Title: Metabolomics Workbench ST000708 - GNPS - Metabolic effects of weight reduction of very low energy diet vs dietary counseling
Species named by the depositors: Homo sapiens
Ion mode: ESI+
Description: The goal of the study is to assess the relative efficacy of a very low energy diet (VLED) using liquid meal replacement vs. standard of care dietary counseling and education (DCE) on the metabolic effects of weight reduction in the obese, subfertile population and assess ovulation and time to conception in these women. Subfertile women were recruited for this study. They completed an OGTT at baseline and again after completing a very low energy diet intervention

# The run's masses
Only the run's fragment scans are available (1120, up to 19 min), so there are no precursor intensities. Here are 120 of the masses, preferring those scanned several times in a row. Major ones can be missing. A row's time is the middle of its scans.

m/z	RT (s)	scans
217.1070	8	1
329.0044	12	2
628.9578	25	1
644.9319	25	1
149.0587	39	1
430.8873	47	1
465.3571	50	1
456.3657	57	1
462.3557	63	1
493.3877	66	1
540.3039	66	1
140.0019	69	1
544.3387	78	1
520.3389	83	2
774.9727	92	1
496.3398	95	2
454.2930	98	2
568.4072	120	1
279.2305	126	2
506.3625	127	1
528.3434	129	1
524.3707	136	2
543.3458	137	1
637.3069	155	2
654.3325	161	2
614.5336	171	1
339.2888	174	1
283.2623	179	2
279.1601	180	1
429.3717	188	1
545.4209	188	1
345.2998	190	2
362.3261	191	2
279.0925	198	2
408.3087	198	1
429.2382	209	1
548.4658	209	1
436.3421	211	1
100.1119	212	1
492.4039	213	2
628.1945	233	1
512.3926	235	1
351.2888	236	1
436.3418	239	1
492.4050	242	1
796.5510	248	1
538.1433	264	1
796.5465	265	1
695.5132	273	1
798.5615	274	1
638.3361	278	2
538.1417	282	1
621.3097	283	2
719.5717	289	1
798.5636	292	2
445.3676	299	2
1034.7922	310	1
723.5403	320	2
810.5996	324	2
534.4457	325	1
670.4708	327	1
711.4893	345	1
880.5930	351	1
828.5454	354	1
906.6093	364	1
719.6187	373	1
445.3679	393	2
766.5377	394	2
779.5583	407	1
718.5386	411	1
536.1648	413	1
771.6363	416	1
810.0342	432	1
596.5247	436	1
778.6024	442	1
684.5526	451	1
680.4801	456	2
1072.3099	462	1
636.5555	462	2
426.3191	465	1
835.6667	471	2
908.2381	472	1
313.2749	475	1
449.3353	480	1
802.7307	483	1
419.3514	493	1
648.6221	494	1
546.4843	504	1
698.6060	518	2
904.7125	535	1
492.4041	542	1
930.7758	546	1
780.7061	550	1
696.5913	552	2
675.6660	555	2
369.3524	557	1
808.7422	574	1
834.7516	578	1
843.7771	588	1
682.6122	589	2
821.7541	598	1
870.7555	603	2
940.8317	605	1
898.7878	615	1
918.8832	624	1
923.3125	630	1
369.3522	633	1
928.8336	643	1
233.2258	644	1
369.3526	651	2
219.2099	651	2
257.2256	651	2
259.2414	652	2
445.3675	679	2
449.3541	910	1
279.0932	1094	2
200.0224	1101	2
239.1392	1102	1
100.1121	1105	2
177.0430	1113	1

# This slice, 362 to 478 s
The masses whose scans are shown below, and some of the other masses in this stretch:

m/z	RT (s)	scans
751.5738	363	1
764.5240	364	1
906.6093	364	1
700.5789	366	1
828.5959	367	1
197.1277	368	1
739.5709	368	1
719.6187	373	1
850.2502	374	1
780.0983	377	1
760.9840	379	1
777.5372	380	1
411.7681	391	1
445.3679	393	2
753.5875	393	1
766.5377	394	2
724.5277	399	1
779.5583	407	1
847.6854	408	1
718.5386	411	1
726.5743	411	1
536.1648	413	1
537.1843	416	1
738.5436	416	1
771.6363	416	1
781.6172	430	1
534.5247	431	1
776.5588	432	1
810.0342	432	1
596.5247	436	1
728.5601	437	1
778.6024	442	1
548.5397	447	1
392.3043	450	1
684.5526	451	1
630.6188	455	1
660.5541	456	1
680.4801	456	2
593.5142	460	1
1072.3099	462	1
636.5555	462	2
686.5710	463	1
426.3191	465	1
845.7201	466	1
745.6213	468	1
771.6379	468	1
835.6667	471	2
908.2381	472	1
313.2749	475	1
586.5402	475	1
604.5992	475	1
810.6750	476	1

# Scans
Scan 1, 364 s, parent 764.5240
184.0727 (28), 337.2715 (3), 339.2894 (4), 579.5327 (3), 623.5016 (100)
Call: Ion formula C43H75NO8P+; adduct and structure open.

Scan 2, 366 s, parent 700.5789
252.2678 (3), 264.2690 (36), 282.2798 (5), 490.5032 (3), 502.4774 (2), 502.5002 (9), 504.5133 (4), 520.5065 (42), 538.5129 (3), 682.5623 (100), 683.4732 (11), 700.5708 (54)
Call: A weak lead: HexCer 34:1;O2, C40H77NO8, [M+H]+. (p = 0.54).
Fragment ions: 264.2690 C18H34N+; 282.2798 C18H36NO+; 502.5002 C34H64NO+; 520.5065 C34H66NO2+; 682.5623 C40H76NO7+; 700.5708 C40H78NO8+ (precursor)

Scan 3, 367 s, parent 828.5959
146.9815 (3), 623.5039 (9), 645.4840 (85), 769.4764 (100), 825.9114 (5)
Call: Ion formula probably C45H84N2O9P+. The selected precursor is its M+1 isotope peak.

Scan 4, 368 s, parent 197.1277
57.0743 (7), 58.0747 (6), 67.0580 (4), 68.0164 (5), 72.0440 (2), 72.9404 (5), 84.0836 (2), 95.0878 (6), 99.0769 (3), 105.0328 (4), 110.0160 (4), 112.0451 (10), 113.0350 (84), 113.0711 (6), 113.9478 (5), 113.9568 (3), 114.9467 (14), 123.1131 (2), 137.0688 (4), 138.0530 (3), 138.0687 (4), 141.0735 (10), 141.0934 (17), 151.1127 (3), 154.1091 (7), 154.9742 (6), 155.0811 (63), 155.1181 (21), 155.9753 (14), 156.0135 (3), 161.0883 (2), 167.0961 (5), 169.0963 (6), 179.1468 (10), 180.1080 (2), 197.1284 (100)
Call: Ion formula probably C10H17N2O2+. The call may need more than this one scan. (p = 0.71).
Fragment ions: 105.0328 C7H5O+; 113.0350 C4H5N2O2+; 113.0711 C5H9N2O+; 155.0811 C7H11N2O2+; 155.1181 C8H15N2O+; 169.0963 C8H13N2O2+; 197.1284 C10H17N2O2+ (precursor)

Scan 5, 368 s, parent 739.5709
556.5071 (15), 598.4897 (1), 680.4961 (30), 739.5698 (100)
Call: C40H81N2NaO6P+; most likely C40H81N2O6P as [M+Na]+. No structure assigned. (p = 0.89). Class: Sphingolipids.
Fragment ions: 680.4961 C37H72NNaO6P+; 739.5698 C40H81N2NaO6P+ (precursor)

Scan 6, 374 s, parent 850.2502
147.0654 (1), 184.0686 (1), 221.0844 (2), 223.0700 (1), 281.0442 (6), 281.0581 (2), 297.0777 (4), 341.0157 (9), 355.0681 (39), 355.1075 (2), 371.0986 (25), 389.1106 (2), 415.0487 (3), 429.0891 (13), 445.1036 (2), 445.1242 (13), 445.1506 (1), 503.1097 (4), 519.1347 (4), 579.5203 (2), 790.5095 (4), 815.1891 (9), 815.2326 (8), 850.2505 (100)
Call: Likely siloxane background ion. A better scan would help confirm this. (p = 0.93)

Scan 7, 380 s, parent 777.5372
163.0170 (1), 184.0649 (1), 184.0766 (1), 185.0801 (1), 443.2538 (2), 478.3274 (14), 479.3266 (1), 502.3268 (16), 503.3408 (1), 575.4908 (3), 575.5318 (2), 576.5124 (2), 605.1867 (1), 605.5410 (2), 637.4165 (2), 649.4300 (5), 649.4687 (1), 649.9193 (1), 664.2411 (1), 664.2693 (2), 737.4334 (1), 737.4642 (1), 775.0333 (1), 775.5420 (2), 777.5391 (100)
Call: Ion formula probably C40H78N2O10P+. A better scan would help confirm this. (p = 0.70).
Fragment ions: 184.0766 C12H10NO+; 185.0801 C9H13O4+; 478.3274 C24H49NO6P+; 479.3266 C23H48N2O6P+; 502.3268 C26H49NO6P+; 576.5124 C33H71NO4P+; 637.4165 C31H62N2O9P+; 777.5391 C40H78N2O10P+ (precursor)

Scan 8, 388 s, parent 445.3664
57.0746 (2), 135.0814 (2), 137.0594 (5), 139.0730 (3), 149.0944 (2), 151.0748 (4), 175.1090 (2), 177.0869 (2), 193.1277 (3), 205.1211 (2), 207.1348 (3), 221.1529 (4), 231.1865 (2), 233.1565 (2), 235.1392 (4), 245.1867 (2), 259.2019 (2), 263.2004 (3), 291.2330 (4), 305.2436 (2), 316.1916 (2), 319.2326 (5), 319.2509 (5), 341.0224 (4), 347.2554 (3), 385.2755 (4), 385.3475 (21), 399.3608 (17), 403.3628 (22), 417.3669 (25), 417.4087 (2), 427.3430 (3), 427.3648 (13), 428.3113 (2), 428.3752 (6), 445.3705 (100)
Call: Neutral losses: CH2O2 to 399.3608. By mass alone: 135.0814 C9H11O+.

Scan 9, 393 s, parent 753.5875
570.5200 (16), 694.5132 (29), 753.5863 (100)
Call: Probably SM 36:1;O2, C41H83N2O6P, as [M+Na]+. (p = 0.90).
Fragment ions: 694.5132 C38H74NNaO6P+; 753.5863 C41H83N2NaO6P+ (precursor)

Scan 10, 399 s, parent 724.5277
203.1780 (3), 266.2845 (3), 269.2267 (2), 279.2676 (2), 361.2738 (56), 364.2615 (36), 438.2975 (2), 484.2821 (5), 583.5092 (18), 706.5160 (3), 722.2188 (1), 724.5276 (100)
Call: A weak lead: PE O-36:5, C41H74NO7P, [M+H]+. (p = 0.59).
Fragment ions: 203.1780 C15H23+; 266.2845 C18H36N+; 279.2676 C19H35O+; 361.2738 C23H37O3+; 484.2821 C25H43NO6P+; 583.5092 C39H67O3+; 706.5160 C41H73NO6P+; 724.5276 C41H75NO7P+ (precursor)

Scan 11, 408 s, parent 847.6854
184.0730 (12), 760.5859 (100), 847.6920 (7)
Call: Probably PC 39:1, C47H92NO8P, as [M+NH4]+. A better scan would help confirm this. (p = 0.77).
Fragment ions: 184.0730 C5H15NO4P+; 760.5859 C42H83NO8P+; 847.6920 C47H96N2O8P+ (precursor)

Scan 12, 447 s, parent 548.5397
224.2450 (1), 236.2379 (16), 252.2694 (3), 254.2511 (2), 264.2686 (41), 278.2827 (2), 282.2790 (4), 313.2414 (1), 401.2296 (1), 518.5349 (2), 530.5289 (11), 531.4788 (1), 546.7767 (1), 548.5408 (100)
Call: Level 3: Cer 36:1;O2 | C36H71NO3 | [M+H-H2O]+.
Fragment ions: 236.2379 C16H30N+; 252.2694 C17H34N+; 264.2686 C18H34N+; 278.2827 C19H36N+; 282.2790 C18H36NO+; 530.5289 C36H68NO+; 548.5408 C36H70NO2+ (precursor)

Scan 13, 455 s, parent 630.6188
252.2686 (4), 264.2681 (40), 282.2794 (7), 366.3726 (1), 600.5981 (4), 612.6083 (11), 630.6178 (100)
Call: Ion formula C42H80NO2+; adduct and structure open. (p = 1.00). Class: Sphingolipids.
Fragment ions: 252.2686 C17H34N+; 264.2681 C18H34N+; 282.2794 C18H36NO+; 612.6083 C42H78NO+; 630.6178 C42H80NO2+ (precursor)

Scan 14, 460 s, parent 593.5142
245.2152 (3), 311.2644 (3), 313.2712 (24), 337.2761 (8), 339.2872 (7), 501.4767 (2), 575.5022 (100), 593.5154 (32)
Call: C37H69O5+; most likely C37H68O5 as [M+H]+. No structure assigned. (p = 0.99). Class: Glycerolipids.
Fragment ions: 337.2761 C21H37O3+; 339.2872 C21H39O3+; 575.5022 C37H67O4+; 593.5154 C37H69O5+ (precursor)

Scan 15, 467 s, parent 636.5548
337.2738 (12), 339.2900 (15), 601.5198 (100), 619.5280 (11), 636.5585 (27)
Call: C39H74NO5+; most likely C39H70O5 as [M+NH4]+. No structure assigned. (p = 0.99). Class: Glycerolipids.
Fragment ions: 337.2738 C21H37O3+; 339.2900 C21H39O3+; 601.5198 C39H69O4+; 619.5280 C39H71O5+; 636.5585 C39H74NO5+ (precursor)

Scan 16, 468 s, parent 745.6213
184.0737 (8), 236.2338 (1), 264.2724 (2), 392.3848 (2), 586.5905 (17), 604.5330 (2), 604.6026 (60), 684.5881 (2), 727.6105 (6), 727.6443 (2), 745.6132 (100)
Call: Neutral losses: H2O to 727.6105, C2H8NO4P to 604.6026.

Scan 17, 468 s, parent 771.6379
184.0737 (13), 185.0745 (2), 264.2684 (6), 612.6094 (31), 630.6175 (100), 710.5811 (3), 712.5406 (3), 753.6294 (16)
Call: Ion formula C44H88N2O6P+; adduct and structure open. (p = 0.97). Class: Organic phosphoric acids and derivatives.
Fragment ions: 184.0737 C5H15NO4P+; 264.2684 C18H34N+; 612.6094 C42H78NO+; 630.6175 C42H80NO2+; 753.6294 C44H86N2O5P+

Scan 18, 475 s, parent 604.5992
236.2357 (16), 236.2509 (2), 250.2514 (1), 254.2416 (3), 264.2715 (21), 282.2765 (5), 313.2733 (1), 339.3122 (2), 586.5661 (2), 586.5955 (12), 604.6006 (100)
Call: Ion formula C40H78NO2+; adduct and structure open. (p = 0.99). Class: Sphingolipids.
Fragment ions: 236.2357 C16H30N+; 250.2514 C17H32N+; 586.5661 C40H74O2+•; 586.5955 C40H76NO+; 604.6006 C40H78NO2+ (precursor)

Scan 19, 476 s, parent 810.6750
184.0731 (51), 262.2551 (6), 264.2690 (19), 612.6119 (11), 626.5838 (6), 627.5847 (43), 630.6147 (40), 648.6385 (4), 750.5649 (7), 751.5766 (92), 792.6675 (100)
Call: Neutral losses: H2O to 792.6675, C6H12O6 to 630.6147.

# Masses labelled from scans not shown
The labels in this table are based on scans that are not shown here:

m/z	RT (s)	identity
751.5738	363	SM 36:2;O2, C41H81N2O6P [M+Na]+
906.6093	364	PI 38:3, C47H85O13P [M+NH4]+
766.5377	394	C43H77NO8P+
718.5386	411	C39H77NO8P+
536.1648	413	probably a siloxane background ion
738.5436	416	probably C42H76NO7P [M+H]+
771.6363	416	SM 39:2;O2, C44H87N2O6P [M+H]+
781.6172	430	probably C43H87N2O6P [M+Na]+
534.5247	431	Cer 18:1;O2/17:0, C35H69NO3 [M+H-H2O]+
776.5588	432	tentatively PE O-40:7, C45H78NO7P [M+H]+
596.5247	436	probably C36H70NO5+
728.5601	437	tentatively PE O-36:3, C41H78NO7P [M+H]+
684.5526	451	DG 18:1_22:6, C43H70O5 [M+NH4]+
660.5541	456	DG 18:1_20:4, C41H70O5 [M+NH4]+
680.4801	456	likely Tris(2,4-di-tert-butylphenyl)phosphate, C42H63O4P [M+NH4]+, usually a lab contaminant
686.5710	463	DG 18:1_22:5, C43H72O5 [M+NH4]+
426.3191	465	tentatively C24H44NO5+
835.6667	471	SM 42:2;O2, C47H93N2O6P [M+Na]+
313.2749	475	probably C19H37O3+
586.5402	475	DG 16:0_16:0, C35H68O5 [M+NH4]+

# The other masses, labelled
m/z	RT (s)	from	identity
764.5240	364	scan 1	probably C43H75NO8P+
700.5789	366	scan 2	tentatively HexCer 34:1;O2, C40H77NO8 [M+H]+
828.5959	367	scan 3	perhaps an isotope peak of C45H84N2O9P+
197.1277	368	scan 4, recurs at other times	tentatively C10H17N2O2+ (perhaps background, or a peak's tail)
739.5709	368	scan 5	probably C40H81N2O6P [M+Na]+
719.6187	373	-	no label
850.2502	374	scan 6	probably a siloxane background ion
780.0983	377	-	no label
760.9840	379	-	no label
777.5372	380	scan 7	tentatively C40H78N2O10P+
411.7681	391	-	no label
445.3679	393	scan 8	no label
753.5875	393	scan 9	likely SM 36:1;O2, C41H83N2O6P [M+Na]+
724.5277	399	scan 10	tentatively PE O-36:5, C41H74NO7P [M+H]+
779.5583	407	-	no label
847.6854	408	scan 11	likely PC 39:1, C47H92NO8P [M+NH4]+
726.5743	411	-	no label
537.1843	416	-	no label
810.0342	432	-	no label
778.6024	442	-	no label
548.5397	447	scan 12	Cer 36:1;O2, C36H71NO3 [M+H-H2O]+
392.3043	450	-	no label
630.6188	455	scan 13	C42H80NO2+
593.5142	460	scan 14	probably C37H68O5 [M+H]+
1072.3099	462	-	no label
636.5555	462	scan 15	probably C39H70O5 [M+NH4]+
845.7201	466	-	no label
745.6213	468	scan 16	no label
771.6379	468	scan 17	C44H88N2O6P+
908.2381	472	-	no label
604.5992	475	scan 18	C40H78NO2+
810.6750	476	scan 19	no label